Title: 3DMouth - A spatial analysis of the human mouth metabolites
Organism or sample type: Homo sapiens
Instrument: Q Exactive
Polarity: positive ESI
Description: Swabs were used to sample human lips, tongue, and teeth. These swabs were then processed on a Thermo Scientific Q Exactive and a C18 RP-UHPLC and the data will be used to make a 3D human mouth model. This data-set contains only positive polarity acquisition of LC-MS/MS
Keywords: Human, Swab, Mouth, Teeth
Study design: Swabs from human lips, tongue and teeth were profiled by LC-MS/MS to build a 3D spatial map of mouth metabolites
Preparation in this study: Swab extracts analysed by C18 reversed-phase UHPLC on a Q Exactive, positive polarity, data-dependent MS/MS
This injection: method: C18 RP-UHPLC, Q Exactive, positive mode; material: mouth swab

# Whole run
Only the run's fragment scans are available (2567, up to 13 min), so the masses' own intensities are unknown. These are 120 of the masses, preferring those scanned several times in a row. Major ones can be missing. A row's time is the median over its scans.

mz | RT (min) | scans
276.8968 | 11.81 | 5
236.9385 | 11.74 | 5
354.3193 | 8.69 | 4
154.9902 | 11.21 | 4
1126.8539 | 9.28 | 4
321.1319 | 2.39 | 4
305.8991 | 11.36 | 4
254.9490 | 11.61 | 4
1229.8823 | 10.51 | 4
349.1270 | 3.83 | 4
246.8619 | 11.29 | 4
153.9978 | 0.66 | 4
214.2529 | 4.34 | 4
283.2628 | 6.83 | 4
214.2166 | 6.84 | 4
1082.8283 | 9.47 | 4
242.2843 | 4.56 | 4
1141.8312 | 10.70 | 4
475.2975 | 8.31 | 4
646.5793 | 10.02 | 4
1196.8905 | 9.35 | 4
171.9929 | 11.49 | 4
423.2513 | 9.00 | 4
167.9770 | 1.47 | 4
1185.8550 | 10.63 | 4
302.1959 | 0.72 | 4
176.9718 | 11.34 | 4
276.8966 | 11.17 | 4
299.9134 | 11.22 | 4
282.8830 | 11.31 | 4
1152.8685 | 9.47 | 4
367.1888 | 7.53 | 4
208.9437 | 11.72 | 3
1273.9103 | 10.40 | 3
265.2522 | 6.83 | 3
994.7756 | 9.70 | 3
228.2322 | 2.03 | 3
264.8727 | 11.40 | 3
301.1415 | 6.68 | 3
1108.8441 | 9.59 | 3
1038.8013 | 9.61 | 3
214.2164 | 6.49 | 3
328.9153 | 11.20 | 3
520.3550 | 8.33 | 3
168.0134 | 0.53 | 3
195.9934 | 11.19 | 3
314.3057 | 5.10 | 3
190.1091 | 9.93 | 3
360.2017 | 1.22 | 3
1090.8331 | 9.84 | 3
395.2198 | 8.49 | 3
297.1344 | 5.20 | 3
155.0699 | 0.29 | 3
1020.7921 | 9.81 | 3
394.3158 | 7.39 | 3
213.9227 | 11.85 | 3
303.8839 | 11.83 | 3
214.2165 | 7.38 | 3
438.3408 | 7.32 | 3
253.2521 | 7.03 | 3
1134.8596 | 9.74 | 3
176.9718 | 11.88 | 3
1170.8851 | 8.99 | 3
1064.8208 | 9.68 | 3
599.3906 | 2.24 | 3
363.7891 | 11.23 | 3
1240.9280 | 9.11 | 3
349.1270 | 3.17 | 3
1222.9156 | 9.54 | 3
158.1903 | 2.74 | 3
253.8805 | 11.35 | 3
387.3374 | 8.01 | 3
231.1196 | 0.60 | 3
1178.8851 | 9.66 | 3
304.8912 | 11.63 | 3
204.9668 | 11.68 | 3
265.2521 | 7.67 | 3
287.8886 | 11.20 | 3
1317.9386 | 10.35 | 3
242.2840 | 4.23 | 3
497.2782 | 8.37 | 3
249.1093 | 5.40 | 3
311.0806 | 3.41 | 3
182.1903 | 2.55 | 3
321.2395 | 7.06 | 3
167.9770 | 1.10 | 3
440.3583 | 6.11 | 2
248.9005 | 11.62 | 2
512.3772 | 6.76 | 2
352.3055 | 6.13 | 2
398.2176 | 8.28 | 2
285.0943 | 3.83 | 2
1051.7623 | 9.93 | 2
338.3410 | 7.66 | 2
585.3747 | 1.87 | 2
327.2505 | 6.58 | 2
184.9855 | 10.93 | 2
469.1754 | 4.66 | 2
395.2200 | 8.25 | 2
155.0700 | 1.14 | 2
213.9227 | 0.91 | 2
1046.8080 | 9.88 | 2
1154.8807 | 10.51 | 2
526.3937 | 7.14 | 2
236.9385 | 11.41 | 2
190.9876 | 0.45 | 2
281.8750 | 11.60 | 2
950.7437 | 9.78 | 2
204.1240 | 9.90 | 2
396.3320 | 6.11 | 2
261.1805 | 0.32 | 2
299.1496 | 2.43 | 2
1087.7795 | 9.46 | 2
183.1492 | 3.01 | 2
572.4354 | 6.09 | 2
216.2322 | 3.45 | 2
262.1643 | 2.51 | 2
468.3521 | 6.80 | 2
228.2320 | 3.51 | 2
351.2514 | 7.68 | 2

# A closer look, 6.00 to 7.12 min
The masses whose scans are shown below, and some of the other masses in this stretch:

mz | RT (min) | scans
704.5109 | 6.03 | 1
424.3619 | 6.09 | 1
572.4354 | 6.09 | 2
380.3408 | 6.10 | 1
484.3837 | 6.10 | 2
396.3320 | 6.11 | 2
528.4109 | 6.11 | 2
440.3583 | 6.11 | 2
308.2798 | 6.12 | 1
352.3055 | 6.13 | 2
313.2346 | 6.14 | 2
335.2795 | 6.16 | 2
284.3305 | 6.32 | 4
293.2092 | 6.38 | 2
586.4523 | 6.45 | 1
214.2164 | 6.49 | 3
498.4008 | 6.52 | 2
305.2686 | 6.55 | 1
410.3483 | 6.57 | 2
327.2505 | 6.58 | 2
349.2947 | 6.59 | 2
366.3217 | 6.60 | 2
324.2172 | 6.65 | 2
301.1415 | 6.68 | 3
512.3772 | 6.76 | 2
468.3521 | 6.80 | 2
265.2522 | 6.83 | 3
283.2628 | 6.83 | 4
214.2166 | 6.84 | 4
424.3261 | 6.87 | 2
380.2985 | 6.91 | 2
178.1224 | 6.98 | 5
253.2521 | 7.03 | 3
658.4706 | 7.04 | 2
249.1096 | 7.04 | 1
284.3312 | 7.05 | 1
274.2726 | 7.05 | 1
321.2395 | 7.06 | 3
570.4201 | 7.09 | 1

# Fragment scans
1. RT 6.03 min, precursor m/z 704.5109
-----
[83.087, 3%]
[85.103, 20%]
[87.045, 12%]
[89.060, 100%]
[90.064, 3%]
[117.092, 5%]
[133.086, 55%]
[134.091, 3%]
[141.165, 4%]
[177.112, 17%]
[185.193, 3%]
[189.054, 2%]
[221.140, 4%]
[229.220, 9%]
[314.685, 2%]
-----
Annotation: [M+NH4]+ of C34H70O13; a weak lead is CCCCCCCCCCOCCOCCOCCOCCOCCOCCOCCOCCOCCOCCOCCOCCO or something close to it. Confidence 0.54.
Fragment ions:
85.103 C6H13+
87.045 C4H7O2+
89.060 C4H9O2+
117.092 C6H13O2+
133.086 C6H13O3+
177.112 C8H17O4+

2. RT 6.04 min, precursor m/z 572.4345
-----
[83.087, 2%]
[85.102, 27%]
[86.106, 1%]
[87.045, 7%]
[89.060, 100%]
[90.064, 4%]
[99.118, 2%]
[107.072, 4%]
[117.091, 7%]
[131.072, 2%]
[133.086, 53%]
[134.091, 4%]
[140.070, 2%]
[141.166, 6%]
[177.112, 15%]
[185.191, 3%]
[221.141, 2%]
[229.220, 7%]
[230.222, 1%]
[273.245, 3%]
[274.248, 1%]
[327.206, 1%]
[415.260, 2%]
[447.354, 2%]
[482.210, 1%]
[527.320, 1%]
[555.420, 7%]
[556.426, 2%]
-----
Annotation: [M+NH4]+ of C28H58O10; a weak lead is CCCCCCCCCCOCCOCCOCCOCCOCCOCCOCCOCCOCCO or something close to it. Confidence 0.52.
Fragment ions:
85.102 C6H13+
87.045 C4H7O2+
89.060 C4H9O2+
107.072 C4H11O3+
117.091 C6H13O2+
133.086 C6H13O3+
141.166 C10H21+
177.112 C8H17O4+

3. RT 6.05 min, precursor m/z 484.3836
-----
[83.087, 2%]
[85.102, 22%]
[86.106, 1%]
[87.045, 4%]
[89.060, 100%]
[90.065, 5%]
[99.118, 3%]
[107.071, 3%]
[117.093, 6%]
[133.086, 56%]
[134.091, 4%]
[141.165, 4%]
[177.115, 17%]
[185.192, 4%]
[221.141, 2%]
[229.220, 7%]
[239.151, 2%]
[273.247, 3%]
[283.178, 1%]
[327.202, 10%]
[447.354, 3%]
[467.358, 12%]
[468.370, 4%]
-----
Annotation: [M+NH4]+ of C24H50O8; a weak lead is CCCCCCCCCCOCCOCCOCCOCCOCCOCCOCCO or something close to it. Confidence 0.66.
Fragment ions:
85.102 C6H13+
87.045 C4H7O2+
89.060 C4H9O2+
117.093 C6H13O2+
133.086 C6H13O3+
141.165 C10H21+
177.115 C11H15NO+•
185.192 C12H25O+
327.202 C14H31O8+ (C10H23N lost)
467.358 C24H51O8+ (NH3 lost)

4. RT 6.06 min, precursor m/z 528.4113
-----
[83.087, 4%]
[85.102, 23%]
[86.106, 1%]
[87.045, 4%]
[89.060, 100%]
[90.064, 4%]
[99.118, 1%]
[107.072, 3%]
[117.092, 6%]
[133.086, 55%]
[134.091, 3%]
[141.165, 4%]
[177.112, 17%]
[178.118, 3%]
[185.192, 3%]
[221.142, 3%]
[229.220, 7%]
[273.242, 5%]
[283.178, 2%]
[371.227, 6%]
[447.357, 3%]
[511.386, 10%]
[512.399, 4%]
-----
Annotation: [M+NH4]+ of C26H54O9; a weak lead is CCCCCCCCCCOCCOCCOCCOCCOCCOCCOCCOCCO or something close to it. Confidence 0.69. Class: Organooxygen compounds.
Fragment ions:
85.102 C6H13+
89.060 C4H9O2+
117.092 C6H13O2+
133.086 C6H13O3+
177.112 C8H17O4+
371.227 C16H35O9+ (C10H23N lost)
511.386 C26H55O9+ (NH3 lost)

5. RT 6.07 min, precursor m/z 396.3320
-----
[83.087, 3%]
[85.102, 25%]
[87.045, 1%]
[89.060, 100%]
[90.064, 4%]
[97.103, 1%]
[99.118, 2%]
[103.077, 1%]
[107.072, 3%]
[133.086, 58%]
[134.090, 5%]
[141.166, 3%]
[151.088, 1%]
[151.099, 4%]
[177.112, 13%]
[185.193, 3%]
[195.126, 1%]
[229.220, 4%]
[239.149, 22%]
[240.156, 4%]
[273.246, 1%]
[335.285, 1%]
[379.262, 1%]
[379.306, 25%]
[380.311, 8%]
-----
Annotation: [M+NH4]+ of C20H42O6; a weak lead is 2-[2-[2-[2-(2-decoxyethoxy)ethoxy]ethoxy]ethoxy]ethanol, CCCCCCCCCCOCCOCCOCCOCCOCCO or something close to it. Confidence 0.55.
Fragment ions:
85.102 C6H13+
89.060 C4H9O2+
133.086 C6H13O3+
177.112 C8H17O4+
239.149 C10H23O6+ (C10H23N lost)
379.306 C20H43O6+ (NH3 lost)

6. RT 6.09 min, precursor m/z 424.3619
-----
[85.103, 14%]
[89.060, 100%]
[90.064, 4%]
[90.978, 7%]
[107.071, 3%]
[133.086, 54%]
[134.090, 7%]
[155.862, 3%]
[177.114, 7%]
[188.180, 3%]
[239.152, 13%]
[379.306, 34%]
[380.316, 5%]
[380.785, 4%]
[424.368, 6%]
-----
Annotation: [M+NH4]+ of C22H46O6; a weak lead is Laureth-5, CCCCCCCCCCCCOCCOCCOCCOCCOCCO or something close to it. Confidence 0.68.
Fragment ions:
85.103 C6H13+
379.306 C20H43O6+ (C2H7N lost)
424.368 C22H50NO6+ (precursor)

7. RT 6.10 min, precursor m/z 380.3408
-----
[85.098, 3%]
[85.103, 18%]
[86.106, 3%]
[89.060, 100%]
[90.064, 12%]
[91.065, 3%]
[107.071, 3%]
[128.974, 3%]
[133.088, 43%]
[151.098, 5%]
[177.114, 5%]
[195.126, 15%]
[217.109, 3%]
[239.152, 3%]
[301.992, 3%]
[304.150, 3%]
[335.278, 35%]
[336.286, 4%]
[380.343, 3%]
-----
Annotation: Likely 3,6,9,12-Tetraoxatetracosan-1-ol, CCCCCCCCCCCCOCCOCCOCCOCCO or a close isomer (C20H42O5, [M+NH4]+). Confidence 0.75. Class: Organooxygen compounds.
Fragment ions:
85.103 C6H13+
151.098 C6H15O4+
380.343 C20H46NO5+ (precursor)

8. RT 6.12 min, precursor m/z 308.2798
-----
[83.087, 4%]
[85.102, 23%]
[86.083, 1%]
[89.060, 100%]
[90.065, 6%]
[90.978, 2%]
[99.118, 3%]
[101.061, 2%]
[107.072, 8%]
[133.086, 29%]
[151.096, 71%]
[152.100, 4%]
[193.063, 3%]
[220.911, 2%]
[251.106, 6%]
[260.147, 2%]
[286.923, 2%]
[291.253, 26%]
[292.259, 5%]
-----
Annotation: [M+NH4]+ of C16H34O4; a weak lead is 2-[2-(2-decoxyethoxy)ethoxy]ethanol, CCCCCCCCCCOCCOCCOCCO or something close to it. Confidence 0.56.
Fragment ions:
85.102 C6H13+
107.072 C4H11O3+
151.096 C6H15O4+ (C10H23N lost)
291.253 C16H35O4+ (NH3 lost)

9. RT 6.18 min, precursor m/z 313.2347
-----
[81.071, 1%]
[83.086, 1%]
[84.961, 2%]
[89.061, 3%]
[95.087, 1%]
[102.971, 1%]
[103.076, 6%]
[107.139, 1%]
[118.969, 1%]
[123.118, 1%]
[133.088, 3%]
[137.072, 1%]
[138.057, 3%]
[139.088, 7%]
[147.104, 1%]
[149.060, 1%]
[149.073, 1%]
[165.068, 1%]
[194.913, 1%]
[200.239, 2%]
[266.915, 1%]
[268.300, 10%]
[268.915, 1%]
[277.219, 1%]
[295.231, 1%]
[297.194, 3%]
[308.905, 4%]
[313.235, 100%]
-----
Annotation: Appears at about the same time as scan 8, and the two masses fit one molecule, C16H34O4, as [M+NH4]+ there and [M+Na]+ here. The ion is then C16H34NaO4+.

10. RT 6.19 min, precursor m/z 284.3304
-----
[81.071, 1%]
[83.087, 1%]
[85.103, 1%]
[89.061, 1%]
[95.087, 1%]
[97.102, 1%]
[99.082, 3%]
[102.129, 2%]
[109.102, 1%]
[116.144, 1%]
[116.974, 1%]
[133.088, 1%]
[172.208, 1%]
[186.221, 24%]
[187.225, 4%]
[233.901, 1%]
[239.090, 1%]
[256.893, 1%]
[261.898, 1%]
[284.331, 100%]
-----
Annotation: Best ion formula, uncertain: C19H42N+. Confidence 0.77.
Fragment ions:
102.129 C6H16N+ (C13H26 lost)
186.221 C12H28N+ (C7H14 lost)
284.331 C19H42N+ (precursor)

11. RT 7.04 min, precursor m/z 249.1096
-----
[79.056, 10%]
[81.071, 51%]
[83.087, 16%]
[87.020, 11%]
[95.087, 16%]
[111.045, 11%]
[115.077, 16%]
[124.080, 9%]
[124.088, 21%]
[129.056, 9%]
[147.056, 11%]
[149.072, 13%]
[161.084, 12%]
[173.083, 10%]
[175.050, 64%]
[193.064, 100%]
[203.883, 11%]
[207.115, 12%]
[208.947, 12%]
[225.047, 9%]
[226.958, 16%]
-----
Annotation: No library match. No confident formula. Small ions: 115.077 C6H11O2+, 95.087 C7H11+, 83.087 C6H11+, 81.071 C6H9+, 79.056 C6H7+.

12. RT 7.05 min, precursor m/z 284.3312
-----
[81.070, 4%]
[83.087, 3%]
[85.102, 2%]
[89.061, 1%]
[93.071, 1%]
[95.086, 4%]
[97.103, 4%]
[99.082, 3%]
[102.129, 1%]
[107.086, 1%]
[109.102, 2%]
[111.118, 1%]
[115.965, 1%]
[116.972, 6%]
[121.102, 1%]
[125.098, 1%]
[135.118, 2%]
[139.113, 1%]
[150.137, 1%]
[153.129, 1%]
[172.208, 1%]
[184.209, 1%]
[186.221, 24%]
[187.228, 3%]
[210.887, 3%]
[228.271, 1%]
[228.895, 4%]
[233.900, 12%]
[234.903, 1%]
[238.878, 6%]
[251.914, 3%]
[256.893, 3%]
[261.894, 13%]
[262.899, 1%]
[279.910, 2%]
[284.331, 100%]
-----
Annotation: Best ion formula, uncertain: C19H42N+. This scan alone may not settle the call.

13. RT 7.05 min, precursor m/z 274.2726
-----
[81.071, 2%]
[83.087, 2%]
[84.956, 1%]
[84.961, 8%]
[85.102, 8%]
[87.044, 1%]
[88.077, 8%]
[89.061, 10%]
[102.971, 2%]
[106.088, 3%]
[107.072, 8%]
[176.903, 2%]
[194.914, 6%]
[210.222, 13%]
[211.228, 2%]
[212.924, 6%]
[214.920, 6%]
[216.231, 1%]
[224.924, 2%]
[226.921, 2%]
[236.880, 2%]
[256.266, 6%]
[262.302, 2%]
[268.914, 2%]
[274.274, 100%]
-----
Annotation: Best ion formula, uncertain: C16H36NO2+. This scan alone may not settle the call. Confidence 0.81.
Fragment ions:
81.071 C6H9+
83.087 C6H11+
85.102 C6H13+ (C10H23NO2 lost)
87.044 C4H7O2+
88.077 C4H10NO+ (C12H26O lost)
106.088 C4H12NO2+ (C12H24 lost)
210.222 C14H28N+
256.266 C16H34NO+ (H2O lost)
274.274 C16H36NO2+ (precursor)
Possible structures for C16H32O2 [M+NH4]+ (probability):
Palmitic acid, CCCCCCCCCCCCCCCC(=O)O: 28%
other: 72%

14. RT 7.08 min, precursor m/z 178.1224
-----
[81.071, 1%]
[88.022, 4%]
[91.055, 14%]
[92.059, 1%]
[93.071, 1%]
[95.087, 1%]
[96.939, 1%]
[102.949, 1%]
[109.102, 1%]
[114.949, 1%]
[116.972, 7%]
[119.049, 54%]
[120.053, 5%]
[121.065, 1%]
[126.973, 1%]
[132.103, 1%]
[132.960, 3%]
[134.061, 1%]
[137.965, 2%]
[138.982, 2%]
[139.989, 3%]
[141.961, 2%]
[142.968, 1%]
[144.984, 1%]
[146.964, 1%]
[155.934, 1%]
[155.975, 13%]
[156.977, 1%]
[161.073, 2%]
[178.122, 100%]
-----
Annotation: Composition C11H16NO+; not identified further. This scan alone may not settle the call. Confidence 0.97.
Fragment ions:
91.055 C7H7+ (C4H9NO lost)
119.049 C8H7O+ (C3H9N lost)
178.122 C11H16NO+ (precursor)

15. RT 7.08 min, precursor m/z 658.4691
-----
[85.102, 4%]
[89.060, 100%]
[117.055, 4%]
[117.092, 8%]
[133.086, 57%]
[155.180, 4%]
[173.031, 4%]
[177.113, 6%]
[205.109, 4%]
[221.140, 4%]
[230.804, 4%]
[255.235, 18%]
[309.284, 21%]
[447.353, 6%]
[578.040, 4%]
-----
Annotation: Best ion formula, uncertain: C39H64NO7+. Confidence 0.51.
Fragment ions:
117.092 C6H13O2+
205.109 C9H17O5+
255.235 C16H31O2+

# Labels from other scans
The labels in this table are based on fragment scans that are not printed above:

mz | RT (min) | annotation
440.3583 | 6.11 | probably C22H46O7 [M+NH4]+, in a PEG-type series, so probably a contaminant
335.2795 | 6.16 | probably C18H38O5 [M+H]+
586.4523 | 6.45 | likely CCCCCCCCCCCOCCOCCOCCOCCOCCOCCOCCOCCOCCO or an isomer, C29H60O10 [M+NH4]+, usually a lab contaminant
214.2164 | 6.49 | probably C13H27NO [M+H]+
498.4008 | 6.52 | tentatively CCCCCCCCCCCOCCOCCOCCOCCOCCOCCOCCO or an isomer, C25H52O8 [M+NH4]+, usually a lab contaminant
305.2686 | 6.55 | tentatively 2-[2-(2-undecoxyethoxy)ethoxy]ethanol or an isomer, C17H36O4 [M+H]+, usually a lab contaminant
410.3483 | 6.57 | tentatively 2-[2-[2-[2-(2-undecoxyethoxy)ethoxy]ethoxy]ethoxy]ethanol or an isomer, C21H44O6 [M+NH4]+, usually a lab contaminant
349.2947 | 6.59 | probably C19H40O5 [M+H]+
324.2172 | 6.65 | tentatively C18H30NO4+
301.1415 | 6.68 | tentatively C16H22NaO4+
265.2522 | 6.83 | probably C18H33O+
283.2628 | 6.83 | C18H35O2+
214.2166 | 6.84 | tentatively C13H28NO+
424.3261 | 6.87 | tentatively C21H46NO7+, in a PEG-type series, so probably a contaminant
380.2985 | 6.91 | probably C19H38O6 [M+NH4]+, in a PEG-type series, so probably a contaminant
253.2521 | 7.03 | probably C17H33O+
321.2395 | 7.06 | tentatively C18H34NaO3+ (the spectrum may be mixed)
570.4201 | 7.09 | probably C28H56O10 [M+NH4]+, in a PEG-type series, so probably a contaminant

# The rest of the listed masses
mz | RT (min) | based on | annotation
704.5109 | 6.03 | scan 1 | tentatively CCCCCCCCCCOCCOCCOCCOCCOCCOCCOCCOCCOCCOCCOCCOCCO or an isomer, C34H70O13 [M+NH4]+, usually a lab contaminant
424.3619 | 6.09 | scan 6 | tentatively Laureth-5 or an isomer, C22H46O6 [M+NH4]+, usually a lab contaminant
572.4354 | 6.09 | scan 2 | tentatively CCCCCCCCCCOCCOCCOCCOCCOCCOCCOCCOCCOCCO or an isomer, C28H58O10 [M+NH4]+, usually a lab contaminant
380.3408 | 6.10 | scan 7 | likely 3,6,9,12-Tetraoxatetracosan-1-ol or an isomer, C20H42O5 [M+NH4]+, usually a lab contaminant
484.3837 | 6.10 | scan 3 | tentatively CCCCCCCCCCOCCOCCOCCOCCOCCOCCOCCO or an isomer, C24H50O8 [M+NH4]+, usually a lab contaminant
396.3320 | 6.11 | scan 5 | tentatively 2-[2-[2-[2-(2-decoxyethoxy)ethoxy]ethoxy]ethoxy]ethanol or an isomer, C20H42O6 [M+NH4]+, usually a lab contaminant
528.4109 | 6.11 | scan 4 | tentatively CCCCCCCCCCOCCOCCOCCOCCOCCOCCOCCOCCO or an isomer, C26H54O9 [M+NH4]+, usually a lab contaminant
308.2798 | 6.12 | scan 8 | tentatively 2-[2-(2-decoxyethoxy)ethoxy]ethanol or an isomer, C16H34O4 [M+NH4]+, usually a lab contaminant
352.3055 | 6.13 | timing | probably [M+NH4]+ of the molecule that gives 335.2795 (C18H38O5)
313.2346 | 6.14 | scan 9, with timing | probably [M+Na]+ of the molecule that gives 308.2798 (tentatively 2-[2-(2-decoxyethoxy)ethoxy]ethanol or an isomer), usually a lab contaminant
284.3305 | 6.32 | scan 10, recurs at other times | tentatively C19H42N+ (perhaps background, or a peak's tail)
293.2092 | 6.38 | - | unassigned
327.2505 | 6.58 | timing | probably [M+Na]+ of the molecule that gives 305.2686 (tentatively 2-[2-(2-undecoxyethoxy)ethoxy]ethanol or an isomer), usually a lab contaminant
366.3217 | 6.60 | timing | probably [M+NH4]+ of the molecule that gives 349.2947 (C19H40O5)
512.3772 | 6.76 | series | likely an ethoxylated polymer, in a series with steps of C2H4O
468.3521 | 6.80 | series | likely an ethoxylated polymer, in a series with steps of C2H4O
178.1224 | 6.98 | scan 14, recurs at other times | probably C11H16NO+ (perhaps background, or a peak's tail)
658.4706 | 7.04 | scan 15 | tentatively C39H64NO7+, in a PEG-type series, so probably a contaminant
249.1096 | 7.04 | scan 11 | unassigned
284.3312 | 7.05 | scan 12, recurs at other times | tentatively C19H42N+ (perhaps background, or a peak's tail)
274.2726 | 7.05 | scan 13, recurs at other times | tentatively C16H36NO2+ (perhaps background, or a peak's tail)

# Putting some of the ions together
- At 6.12 min, 2 masses probably come from one molecule, tentatively 2-[2-(2-decoxyethoxy)ethoxy]ethanol or an isomer (C16H34O4), usually a lab contaminant: 308.2798 [M+NH4]+ and 313.2346 [M+Na]+.
- At 6.16 min, 2 masses probably come from one molecule, C18H38O5: 335.2795 [M+H]+ and 352.3055 [M+NH4]+.
- At 6.55 min, 2 masses probably come from one molecule, tentatively 2-[2-(2-undecoxyethoxy)ethoxy]ethanol or an isomer (C17H36O4), usually a lab contaminant: 305.2686 [M+H]+ and 327.2505 [M+Na]+.
- At 6.59 min, 2 masses probably come from one molecule, C19H40O5: 349.2947 [M+H]+ and 366.3217 [M+NH4]+.